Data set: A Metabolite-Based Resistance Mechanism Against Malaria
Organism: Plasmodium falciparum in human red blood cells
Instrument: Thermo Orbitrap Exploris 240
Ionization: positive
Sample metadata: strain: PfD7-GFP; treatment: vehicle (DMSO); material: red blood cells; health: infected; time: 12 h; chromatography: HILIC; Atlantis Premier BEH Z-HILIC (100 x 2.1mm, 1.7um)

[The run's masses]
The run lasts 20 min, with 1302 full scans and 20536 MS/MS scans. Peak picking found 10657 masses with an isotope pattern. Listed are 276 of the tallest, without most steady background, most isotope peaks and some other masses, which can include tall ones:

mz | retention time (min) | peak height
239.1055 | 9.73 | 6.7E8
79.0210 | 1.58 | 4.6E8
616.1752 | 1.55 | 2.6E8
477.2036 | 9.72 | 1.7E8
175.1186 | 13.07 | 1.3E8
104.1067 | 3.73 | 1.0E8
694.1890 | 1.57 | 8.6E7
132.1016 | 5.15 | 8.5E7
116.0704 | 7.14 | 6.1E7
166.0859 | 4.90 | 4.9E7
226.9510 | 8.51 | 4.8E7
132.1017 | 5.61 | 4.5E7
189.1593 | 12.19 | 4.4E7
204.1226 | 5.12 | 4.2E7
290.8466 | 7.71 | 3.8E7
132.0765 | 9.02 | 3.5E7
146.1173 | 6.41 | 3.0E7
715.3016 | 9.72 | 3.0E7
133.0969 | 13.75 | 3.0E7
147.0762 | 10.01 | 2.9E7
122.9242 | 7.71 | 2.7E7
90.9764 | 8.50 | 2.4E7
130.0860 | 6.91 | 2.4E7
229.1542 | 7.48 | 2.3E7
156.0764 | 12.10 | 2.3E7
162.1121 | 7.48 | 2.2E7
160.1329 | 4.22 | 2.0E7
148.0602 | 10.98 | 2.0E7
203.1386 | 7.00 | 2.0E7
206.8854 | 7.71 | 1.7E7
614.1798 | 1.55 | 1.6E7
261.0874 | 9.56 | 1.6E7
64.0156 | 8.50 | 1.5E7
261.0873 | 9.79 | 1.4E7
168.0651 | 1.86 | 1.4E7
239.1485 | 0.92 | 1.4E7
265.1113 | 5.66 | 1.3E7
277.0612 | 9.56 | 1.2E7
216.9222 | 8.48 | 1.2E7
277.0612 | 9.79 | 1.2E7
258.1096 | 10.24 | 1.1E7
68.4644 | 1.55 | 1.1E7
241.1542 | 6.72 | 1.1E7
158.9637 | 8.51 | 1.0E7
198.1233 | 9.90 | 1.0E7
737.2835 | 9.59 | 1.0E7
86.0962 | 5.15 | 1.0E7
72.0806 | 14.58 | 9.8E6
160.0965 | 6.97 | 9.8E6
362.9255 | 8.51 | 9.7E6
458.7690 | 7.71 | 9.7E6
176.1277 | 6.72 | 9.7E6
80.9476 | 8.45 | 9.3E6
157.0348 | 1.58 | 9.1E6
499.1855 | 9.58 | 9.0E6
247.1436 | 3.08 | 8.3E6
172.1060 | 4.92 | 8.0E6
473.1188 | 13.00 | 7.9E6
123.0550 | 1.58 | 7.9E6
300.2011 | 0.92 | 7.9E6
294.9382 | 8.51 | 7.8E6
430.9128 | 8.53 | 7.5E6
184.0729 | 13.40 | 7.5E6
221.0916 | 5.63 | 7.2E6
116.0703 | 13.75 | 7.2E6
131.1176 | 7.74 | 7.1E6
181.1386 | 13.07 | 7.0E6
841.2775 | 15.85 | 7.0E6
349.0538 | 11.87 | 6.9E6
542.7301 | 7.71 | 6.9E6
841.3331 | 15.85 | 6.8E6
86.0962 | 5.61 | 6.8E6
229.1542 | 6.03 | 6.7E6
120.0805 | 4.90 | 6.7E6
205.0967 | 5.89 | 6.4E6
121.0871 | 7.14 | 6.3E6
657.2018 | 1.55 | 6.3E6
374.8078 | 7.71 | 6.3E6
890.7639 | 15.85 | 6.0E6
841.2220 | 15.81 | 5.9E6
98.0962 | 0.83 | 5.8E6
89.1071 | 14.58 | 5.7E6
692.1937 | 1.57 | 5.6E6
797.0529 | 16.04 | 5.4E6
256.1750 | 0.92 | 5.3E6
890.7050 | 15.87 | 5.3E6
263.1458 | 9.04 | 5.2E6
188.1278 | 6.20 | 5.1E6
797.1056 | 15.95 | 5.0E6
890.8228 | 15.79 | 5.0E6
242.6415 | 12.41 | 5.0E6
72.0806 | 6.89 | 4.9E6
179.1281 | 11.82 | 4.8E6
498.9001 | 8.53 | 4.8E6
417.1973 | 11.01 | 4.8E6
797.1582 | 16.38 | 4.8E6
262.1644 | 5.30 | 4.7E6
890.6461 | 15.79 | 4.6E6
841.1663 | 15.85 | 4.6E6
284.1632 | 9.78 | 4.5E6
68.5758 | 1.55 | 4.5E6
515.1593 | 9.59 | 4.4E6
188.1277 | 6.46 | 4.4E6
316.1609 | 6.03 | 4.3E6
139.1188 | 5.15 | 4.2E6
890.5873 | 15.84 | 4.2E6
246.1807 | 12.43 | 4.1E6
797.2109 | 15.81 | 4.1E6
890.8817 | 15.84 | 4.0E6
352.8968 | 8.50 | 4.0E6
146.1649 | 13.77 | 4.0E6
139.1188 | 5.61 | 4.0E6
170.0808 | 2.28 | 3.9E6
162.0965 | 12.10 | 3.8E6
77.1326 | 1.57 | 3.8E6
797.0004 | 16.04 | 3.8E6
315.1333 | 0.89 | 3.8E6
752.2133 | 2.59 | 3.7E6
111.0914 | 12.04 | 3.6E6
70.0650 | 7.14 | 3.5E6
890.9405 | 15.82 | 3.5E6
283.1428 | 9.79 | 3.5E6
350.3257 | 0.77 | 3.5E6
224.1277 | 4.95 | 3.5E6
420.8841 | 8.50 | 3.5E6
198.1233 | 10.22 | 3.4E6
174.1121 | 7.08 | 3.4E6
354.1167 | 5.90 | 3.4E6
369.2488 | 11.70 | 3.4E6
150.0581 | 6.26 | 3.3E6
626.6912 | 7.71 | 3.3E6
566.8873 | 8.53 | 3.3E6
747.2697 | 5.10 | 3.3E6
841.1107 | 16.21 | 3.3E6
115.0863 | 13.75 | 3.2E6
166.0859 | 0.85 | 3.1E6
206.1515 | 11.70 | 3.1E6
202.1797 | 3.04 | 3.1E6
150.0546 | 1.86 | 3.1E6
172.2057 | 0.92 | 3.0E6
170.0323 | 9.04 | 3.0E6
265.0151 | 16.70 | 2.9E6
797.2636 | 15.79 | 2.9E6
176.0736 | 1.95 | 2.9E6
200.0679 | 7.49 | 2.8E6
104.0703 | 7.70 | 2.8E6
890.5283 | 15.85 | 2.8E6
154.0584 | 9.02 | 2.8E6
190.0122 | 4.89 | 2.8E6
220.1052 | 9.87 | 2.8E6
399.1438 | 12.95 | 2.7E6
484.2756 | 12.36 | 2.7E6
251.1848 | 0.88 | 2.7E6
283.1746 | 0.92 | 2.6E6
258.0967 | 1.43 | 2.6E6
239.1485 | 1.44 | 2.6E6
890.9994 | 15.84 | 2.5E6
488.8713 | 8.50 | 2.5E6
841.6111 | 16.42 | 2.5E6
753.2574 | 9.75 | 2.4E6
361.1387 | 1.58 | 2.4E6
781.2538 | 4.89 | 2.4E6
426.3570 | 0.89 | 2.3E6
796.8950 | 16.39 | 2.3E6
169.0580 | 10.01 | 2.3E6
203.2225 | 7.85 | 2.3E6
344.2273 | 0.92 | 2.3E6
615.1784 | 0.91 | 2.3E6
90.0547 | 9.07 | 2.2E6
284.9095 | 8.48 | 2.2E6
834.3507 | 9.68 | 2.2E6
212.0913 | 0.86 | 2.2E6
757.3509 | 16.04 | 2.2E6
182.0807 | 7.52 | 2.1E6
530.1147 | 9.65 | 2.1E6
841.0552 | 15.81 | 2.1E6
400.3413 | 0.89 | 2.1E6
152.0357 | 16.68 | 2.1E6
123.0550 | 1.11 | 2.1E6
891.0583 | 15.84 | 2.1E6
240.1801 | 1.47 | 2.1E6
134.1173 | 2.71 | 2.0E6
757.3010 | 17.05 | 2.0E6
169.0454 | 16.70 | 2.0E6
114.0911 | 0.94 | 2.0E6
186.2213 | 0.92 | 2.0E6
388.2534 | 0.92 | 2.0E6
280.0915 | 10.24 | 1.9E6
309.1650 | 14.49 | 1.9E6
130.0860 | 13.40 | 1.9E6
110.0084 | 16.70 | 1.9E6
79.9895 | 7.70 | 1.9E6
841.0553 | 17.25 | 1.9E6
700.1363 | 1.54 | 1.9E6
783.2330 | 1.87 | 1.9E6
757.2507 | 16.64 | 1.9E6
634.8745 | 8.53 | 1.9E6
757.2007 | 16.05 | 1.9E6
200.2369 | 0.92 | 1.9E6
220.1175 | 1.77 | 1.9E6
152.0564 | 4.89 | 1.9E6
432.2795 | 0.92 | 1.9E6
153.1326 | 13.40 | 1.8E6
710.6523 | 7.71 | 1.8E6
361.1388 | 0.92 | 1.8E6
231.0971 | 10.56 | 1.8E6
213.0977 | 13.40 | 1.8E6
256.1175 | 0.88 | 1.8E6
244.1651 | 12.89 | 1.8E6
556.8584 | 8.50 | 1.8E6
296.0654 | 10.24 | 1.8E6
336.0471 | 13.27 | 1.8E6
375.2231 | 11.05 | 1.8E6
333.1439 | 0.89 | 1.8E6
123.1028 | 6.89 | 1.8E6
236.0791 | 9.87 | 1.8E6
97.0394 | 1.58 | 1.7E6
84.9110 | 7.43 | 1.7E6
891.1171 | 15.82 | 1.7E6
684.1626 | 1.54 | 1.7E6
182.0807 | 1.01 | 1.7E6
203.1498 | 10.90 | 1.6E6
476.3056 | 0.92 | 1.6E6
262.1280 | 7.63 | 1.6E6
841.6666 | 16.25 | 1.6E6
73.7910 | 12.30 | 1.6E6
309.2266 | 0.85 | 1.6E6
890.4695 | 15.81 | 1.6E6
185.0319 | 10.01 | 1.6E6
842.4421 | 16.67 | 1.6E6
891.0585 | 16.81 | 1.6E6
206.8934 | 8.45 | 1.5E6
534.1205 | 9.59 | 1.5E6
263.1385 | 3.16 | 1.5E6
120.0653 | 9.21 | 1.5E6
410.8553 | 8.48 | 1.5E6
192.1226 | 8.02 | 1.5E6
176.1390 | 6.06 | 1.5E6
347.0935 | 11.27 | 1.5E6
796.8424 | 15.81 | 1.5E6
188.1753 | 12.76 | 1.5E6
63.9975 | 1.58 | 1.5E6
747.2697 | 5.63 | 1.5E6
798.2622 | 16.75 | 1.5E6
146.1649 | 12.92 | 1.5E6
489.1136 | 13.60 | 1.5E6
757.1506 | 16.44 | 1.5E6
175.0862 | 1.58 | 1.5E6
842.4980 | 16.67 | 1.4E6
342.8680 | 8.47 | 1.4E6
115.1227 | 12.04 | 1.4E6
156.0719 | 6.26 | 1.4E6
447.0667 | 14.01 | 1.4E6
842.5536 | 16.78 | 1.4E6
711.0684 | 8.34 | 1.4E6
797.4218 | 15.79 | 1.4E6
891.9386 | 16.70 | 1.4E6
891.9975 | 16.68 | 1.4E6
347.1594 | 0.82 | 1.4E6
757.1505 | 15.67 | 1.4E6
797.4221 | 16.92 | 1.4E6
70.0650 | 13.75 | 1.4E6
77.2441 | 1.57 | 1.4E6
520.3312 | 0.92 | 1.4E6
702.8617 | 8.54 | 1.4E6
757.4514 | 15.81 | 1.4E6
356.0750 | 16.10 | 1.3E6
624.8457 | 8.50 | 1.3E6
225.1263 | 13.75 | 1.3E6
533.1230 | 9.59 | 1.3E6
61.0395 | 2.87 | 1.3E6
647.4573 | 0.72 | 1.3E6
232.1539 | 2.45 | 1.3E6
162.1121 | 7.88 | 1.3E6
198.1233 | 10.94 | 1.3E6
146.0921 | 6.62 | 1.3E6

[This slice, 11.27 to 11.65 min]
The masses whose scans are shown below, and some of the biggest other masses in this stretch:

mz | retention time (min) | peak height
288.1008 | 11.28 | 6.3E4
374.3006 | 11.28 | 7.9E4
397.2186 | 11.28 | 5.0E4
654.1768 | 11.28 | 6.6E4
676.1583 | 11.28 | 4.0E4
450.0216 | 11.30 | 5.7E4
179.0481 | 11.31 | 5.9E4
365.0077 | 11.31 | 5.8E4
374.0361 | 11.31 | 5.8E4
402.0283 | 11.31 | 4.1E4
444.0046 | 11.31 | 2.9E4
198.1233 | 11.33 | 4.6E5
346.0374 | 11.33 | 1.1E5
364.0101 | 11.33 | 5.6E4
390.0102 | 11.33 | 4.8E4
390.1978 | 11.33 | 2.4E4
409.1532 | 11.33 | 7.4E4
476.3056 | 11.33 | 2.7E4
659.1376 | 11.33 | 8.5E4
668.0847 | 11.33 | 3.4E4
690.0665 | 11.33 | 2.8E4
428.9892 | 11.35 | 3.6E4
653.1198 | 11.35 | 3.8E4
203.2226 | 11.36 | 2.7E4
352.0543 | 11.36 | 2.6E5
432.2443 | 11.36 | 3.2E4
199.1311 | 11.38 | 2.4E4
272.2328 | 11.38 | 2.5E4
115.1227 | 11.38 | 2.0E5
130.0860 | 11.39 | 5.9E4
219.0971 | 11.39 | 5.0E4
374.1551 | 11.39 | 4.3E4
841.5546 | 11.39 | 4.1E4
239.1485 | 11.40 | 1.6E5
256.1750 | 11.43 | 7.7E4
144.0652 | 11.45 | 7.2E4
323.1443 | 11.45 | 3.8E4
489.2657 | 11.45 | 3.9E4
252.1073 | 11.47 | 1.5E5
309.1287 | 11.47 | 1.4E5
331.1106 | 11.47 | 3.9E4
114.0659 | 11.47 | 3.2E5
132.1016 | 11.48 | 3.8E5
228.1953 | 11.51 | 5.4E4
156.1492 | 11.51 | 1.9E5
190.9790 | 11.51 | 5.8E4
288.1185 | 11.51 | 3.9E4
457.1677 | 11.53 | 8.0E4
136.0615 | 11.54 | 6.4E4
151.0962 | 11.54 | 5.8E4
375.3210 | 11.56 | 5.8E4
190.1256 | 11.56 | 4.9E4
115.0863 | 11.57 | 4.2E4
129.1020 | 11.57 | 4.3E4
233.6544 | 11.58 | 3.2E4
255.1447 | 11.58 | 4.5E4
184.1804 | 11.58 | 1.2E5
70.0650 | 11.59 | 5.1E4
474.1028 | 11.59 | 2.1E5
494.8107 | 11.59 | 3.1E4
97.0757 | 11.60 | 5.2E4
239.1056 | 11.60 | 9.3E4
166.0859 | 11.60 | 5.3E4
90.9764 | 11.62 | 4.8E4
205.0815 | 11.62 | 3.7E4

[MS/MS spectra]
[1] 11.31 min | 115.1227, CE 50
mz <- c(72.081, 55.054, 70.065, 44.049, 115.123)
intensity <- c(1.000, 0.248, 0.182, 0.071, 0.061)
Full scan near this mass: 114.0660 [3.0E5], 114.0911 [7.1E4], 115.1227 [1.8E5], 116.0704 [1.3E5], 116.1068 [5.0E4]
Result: Likely formula C6H14N2 ([M+H]+, ion C6H15N2+). Estimated probability 0.74.
Peaks:
  44.049 = C2H6N+ (loss of C4H9N)
  55.054 = C4H7+ (loss of C2H8N2)
  70.065 = C4H8N+ (loss of C2H7N)
  72.081 = C4H10N+ (loss of C2H5N)
  115.123 = C6H15N2+ precursor
Chance of each structure for C6H14N2 [M+H]+:
  2,4,5-trimethylimidazolidine, CC1NC(C)C(C)N1 (5%)
  2-methyl-1,3-diazepane, CC1NCCCCN1 (4%)
  N'-ethenylbutane-1,4-diamine, C=CNCCCCN (4%)
  2-(aziridin-1-yl)-2-methylpropan-1-amine, CC(C)(CN)N1CC1 (3%)
  something else (84%)

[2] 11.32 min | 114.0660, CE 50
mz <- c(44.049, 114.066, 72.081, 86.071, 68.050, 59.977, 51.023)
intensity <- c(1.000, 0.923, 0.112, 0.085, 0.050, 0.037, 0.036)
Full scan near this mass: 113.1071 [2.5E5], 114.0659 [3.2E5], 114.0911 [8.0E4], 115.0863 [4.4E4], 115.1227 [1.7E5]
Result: [M+H]+ of C4H7N3O, probably Creatinine, CN1CC(=O)NC1=N. Estimated probability 0.86.
Peaks:
  44.049 = C2H6N+ (loss of C2H2N2O)
  86.071 = C3H8N3+ (loss of CO)
  114.066 = C4H8N3O+ precursor
Chance of each structure for C4H7N3O [M+H]+:
  Creatinine, CN1CC(=O)NC1=N (86%)
  something else (14%)

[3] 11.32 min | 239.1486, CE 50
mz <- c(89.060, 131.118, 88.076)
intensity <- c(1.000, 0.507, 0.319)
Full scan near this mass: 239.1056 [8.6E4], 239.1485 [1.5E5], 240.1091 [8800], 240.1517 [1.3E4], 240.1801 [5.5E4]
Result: [M+H]+ of C10H22O6; best candidate, uncertain: pentaethylene glycol, OCCOCCOCCOCCOCCO. Estimated probability 0.61.
Peaks:
  89.060 = C4H9O2+
Chance of each structure for C10H22O6 [M+H]+:
  pentaethylene glycol, OCCOCCOCCOCCOCCO (61%)
  something else (39%)

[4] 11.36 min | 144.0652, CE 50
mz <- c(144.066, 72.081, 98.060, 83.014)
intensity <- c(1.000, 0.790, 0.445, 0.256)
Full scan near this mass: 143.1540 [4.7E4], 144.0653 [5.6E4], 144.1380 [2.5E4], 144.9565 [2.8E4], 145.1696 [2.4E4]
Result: Likely formula C6H9NO3 ([M+H]+, ion C6H10NO3+). Estimated probability 0.83. The spectrum may be mixed.
Peaks:
  72.081 = C4H10N+ (loss of C2O3)
  83.014 = C4H3O2+ (loss of C2H7NO)
  98.060 = C5H8NO+ (loss of CH2O2)
  144.066 = C6H10NO3+ precursor
Chance of each structure for C6H9NO3 [M+H]+:
  Trimethadione, CN1C(=O)OC(C)(C)C1=O (38%)
  something else (62%)

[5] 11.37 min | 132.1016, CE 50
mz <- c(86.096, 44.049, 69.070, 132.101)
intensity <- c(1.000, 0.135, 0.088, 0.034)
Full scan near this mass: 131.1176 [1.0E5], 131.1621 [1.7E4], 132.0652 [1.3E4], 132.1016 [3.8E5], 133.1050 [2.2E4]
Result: [M+H]+ of C6H13NO2; probably Leucine, CC(C)CC(N)C(=O)O or a near isomer. Estimated probability 0.82. Likely class: Carboxylic acids and derivatives.
Peaks:
  44.049 = C2H6N+ (loss of C4H8O2)
  69.070 = C5H9+ (loss of CH5NO2)
  86.096 = C5H12N+ (loss of CH2O2)
  132.101 = C6H14NO2+ precursor

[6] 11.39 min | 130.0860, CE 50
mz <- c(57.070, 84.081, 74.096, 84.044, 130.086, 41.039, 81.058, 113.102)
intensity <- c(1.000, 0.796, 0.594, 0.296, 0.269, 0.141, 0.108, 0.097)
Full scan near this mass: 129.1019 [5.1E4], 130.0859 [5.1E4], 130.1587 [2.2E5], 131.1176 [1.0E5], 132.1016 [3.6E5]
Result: Likely formula C6H11NO2 ([M+H]+, ion C6H12NO2+). Estimated probability 0.90. The spectrum may be mixed.
Peaks:
  41.039 = C3H5+ (loss of C3H7NO2)
  57.070 = C4H9+ (loss of C2H3NO2)
  74.096 = C4H12N+ (loss of C2O2)
  84.044 = C4H6NO+ (loss of C2H6O)
  84.081 = C5H10N+ (loss of CH2O2)
  130.086 = C6H12NO2+ precursor
Chance of each structure for C6H11NO2 [M+H]+:
  Pipecolic acid, O=C(O)C1CCCCN1 (36%)
  N-(2-methylpropyl)-2-oxoacetamide, CC(C)CNC(=O)C=O (4%)
  something else (60%)

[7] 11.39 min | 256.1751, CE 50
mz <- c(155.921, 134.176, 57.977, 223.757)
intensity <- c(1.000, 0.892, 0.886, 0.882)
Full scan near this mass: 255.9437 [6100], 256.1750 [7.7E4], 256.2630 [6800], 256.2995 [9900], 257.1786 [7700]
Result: Tentative composition C10H26NO6+. Another ion of the same compound would help confirm this. Much of the strong signal is not assigned to this ion.

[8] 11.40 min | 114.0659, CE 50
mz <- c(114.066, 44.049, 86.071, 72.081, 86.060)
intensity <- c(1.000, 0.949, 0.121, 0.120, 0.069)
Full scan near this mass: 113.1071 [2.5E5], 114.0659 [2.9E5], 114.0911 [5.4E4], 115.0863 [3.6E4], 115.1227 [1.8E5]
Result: [M+H]+ of C4H7N3O, probably Creatinine, CN1CC(=O)NC1=N. Estimated probability 0.87.
Peaks:
  44.049 = C2H6N+ (loss of C2H2N2O)
  86.071 = C3H8N3+ (loss of CO)
  114.066 = C4H8N3O+ precursor
Chance of each structure for C4H7N3O [M+H]+:
  Creatinine, CN1CC(=O)NC1=N (87%)
  something else (13%)

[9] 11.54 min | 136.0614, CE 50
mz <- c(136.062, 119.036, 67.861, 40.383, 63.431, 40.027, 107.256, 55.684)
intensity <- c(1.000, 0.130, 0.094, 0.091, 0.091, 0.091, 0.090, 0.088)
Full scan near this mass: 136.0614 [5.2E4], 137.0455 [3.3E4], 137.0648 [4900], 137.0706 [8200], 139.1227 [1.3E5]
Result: Ion formula C5H6N5+; adduct and structure open. This scan alone may not settle the call.

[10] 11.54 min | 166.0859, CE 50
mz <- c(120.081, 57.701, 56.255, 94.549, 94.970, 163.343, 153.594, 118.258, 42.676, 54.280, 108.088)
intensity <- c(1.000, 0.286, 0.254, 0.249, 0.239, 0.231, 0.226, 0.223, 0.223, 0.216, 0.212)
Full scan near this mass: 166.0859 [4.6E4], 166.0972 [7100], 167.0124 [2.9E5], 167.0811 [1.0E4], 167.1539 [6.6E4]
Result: Likely formula C9H11NO2 ([M+H]+, ion C9H12NO2+). Much of the strong signal is not assigned to this ion.

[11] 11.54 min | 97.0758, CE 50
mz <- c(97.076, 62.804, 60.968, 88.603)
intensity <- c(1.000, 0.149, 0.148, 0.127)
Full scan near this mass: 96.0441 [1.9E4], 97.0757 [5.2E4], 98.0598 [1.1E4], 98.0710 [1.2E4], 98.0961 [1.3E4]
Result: Ion formula C5H9N2+; adduct and structure open. This scan alone may not settle the call.

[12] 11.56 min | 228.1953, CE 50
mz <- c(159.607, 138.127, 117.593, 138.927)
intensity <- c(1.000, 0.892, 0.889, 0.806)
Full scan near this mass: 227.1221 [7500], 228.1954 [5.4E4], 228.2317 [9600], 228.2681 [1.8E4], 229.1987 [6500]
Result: Ion formula C13H26NO2+; adduct and structure open. This scan alone may not settle the call. Much of the strong signal is not assigned to this ion.

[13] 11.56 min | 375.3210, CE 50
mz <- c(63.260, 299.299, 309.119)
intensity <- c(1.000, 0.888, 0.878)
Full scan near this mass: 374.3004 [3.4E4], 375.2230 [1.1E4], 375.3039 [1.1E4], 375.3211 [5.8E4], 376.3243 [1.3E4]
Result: Tentative composition C20H43N2O4+. This scan alone may not settle the call. Much of the strong signal is not assigned to this ion.

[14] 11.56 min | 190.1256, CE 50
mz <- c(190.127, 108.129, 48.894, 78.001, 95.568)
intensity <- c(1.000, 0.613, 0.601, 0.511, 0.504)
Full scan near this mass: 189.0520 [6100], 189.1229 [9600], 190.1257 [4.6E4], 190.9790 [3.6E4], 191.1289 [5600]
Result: Ion formula C9H20NOS+; adduct and structure open. This scan alone may not settle the call. Much of the strong signal is not assigned to this ion.

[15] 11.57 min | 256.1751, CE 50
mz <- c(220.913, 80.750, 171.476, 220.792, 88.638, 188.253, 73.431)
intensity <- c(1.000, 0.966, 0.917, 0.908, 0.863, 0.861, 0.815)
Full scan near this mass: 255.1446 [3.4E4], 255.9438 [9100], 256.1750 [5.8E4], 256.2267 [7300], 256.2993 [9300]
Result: Tentative composition C10H26NO6+. Another ion of the same compound would help confirm this. Much of the strong signal is not assigned to this ion.

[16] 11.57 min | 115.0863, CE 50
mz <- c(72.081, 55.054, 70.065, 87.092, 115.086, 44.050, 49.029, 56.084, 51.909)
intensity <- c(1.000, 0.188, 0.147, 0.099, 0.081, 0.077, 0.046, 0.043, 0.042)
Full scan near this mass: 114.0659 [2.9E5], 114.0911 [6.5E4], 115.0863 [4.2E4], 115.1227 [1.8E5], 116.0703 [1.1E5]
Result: Likely formula C5H10N2O ([M+H]+, ion C5H11N2O+). Estimated probability 0.89. The spectrum may be mixed.
Peaks:
  44.050 = C2H6N+ (loss of C3H5NO)
  55.054 = C4H7+ (loss of CH4N2O)
  70.065 = C4H8N+ (loss of CH3NO)
  72.081 = C4H10N+ (loss of HNCO)
  87.092 = C4H11N2+ (loss of CO)
  115.086 = C5H11N2O+ precursor

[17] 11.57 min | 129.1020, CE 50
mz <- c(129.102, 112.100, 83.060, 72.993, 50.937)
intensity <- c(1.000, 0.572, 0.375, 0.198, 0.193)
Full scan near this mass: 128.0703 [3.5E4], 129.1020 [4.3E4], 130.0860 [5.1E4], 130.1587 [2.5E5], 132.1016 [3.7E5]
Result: Likely formula C6H12N2O ([M+H]+, ion C6H13N2O+). Estimated probability 0.79.
Peaks:
  83.060 = C4H7N2+ (loss of C2H6O)
  129.102 = C6H13N2O+ precursor
Chance of each structure for C6H12N2O [M+H]+:
  N-(3,4,5,6-tetrahydro-2H-azepin-7-yl)hydroxylamine, ONC1=NCCCCC1 (15%)
  something else (85%)

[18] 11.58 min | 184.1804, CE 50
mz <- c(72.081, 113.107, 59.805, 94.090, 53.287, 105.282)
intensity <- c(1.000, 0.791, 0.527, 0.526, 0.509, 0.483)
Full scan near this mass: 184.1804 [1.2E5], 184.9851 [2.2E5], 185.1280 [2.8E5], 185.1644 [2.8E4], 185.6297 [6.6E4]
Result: Likely formula C10H21N3 ([M+H]+, ion C10H22N3+).

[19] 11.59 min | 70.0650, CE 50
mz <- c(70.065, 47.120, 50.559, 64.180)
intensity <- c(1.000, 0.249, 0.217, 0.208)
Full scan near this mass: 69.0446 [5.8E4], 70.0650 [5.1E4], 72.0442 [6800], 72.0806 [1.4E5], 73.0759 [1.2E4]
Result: Tentative composition C4H8N+. Possibly formed in the source.

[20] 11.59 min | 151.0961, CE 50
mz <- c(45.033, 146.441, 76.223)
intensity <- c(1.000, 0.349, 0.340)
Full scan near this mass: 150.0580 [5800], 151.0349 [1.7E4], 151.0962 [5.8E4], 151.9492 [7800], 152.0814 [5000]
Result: [M+H]+ of C6H14O4, probably Triethylene glycol, OCCOCCOCCO. Estimated probability 0.72. Likely class: Organooxygen compounds. This scan alone may not settle the call.
Peaks:
  45.033 = C2H5O+
Chance of each structure for C6H14O4 [M+H]+:
  Triethylene glycol, OCCOCCOCCO (72%)
  something else (28%)

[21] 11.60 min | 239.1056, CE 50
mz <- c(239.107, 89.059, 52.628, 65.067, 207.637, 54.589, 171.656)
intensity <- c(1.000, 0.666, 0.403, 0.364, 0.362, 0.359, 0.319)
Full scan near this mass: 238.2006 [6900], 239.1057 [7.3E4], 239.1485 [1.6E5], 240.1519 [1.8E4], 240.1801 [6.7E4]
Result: Ion formula C8H19N2O4S+; adduct and structure open. This scan alone may not settle the call. Much of the strong signal is not assigned to this ion. The spectrum may be mixed.

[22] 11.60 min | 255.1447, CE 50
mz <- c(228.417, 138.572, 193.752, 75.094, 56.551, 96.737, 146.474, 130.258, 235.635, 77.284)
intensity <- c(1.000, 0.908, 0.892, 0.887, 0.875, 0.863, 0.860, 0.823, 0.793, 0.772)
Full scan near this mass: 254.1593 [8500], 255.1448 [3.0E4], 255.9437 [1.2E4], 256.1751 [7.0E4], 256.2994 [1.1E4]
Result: Tentative composition C11H19N4O3+. This scan alone may not settle the call. Much of the strong signal is not assigned to this ion.

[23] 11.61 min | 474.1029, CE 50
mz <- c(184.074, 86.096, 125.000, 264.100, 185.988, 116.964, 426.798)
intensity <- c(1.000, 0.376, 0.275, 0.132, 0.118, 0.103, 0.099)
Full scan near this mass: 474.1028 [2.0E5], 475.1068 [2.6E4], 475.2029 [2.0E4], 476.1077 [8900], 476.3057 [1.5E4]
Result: Tentative composition C14H26N3O11P2+. Estimated probability 0.60.
Peaks:
  86.096 = C5H12N+
  125.000 = C2H6O4P+
  184.074 = C5H15NO4P+
  264.100 = C10H19NO5P+

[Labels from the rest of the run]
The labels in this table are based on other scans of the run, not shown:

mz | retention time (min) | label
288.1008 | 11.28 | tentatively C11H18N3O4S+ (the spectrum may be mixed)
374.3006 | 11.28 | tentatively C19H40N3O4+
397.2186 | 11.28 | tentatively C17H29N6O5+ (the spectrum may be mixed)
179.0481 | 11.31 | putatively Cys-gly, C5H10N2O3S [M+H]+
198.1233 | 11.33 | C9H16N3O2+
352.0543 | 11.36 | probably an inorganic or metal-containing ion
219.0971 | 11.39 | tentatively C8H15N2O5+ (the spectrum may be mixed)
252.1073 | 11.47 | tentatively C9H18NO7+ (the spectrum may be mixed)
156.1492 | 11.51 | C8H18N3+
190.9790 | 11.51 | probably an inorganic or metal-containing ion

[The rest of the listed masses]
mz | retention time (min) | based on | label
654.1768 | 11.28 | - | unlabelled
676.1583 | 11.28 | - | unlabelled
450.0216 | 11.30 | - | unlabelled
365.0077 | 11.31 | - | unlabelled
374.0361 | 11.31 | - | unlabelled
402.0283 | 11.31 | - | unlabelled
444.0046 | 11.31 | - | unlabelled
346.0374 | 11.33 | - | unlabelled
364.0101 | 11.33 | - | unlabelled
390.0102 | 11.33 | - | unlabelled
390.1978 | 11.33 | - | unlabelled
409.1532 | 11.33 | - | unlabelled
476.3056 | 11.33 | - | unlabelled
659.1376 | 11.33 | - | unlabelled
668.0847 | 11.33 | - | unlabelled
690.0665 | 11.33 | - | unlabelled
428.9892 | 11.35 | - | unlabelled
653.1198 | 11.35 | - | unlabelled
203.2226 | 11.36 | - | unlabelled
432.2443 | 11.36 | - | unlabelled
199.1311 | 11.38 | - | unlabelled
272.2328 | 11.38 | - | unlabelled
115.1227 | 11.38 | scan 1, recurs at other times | probably C6H14N2 [M+H]+ (perhaps background, or a peak's tail)
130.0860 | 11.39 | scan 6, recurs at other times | probably C6H11NO2 [M+H]+ (the spectrum may be mixed) (perhaps background, or a peak's tail)
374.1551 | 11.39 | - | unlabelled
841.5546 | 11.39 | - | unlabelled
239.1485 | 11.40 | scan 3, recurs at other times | tentatively pentaethylene glycol, C10H22O6 [M+H]+, usually a lab contaminant (perhaps background, or a peak's tail)
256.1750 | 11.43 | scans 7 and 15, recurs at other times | tentatively C10H26NO6+ (the spectrum may be mixed) (perhaps background, or a peak's tail)
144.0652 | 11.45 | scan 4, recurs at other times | probably C6H9NO3 [M+H]+ (the spectrum may be mixed) (perhaps background, or a peak's tail)
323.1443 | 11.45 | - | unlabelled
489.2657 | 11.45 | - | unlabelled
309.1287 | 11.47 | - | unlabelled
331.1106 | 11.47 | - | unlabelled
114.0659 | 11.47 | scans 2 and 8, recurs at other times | likely Creatinine, C4H7N3O [M+H]+ (perhaps background, or a peak's tail)
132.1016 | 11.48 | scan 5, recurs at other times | likely Leucine or an isomer, C6H13NO2 [M+H]+ (perhaps background, or a peak's tail)
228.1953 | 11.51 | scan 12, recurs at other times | probably C13H26NO2+ (the spectrum may be mixed) (perhaps background, or a peak's tail)
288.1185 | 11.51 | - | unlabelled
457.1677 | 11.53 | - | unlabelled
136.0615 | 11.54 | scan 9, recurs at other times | probably C5H6N5+ (perhaps background, or a peak's tail)
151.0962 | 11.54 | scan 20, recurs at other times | likely Triethylene glycol, C6H14O4 [M+H]+, usually a lab contaminant (perhaps background, or a peak's tail)
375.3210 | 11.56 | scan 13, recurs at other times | tentatively C20H43N2O4+ (the spectrum may be mixed) (perhaps background, or a peak's tail)
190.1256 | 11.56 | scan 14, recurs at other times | probably C9H20NOS+ (the spectrum may be mixed) (perhaps background, or a peak's tail)
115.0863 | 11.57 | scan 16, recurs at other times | probably C5H10N2O [M+H]+ (the spectrum may be mixed) (perhaps background, or a peak's tail)
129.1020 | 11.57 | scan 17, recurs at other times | probably C6H12N2O [M+H]+ (perhaps background, or a peak's tail)
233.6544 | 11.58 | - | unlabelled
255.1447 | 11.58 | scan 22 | tentatively C11H19N4O3+ (the spectrum may be mixed)
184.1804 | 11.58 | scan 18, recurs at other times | probably C10H21N3 [M+H]+ (perhaps background, or a peak's tail)
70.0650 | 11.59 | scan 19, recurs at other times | tentatively C4H8N+ (perhaps background, or a peak's tail)
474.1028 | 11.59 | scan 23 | tentatively C14H26N3O11P2+
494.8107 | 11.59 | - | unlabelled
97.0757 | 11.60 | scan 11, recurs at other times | probably C5H9N2+ (perhaps background, or a peak's tail)
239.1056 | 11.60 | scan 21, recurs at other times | probably C8H19N2O4S+ (the spectrum may be mixed) (perhaps background, or a peak's tail)
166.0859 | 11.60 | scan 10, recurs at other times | probably C9H11NO2 [M+H]+ (the spectrum may be mixed) (perhaps background, or a peak's tail)
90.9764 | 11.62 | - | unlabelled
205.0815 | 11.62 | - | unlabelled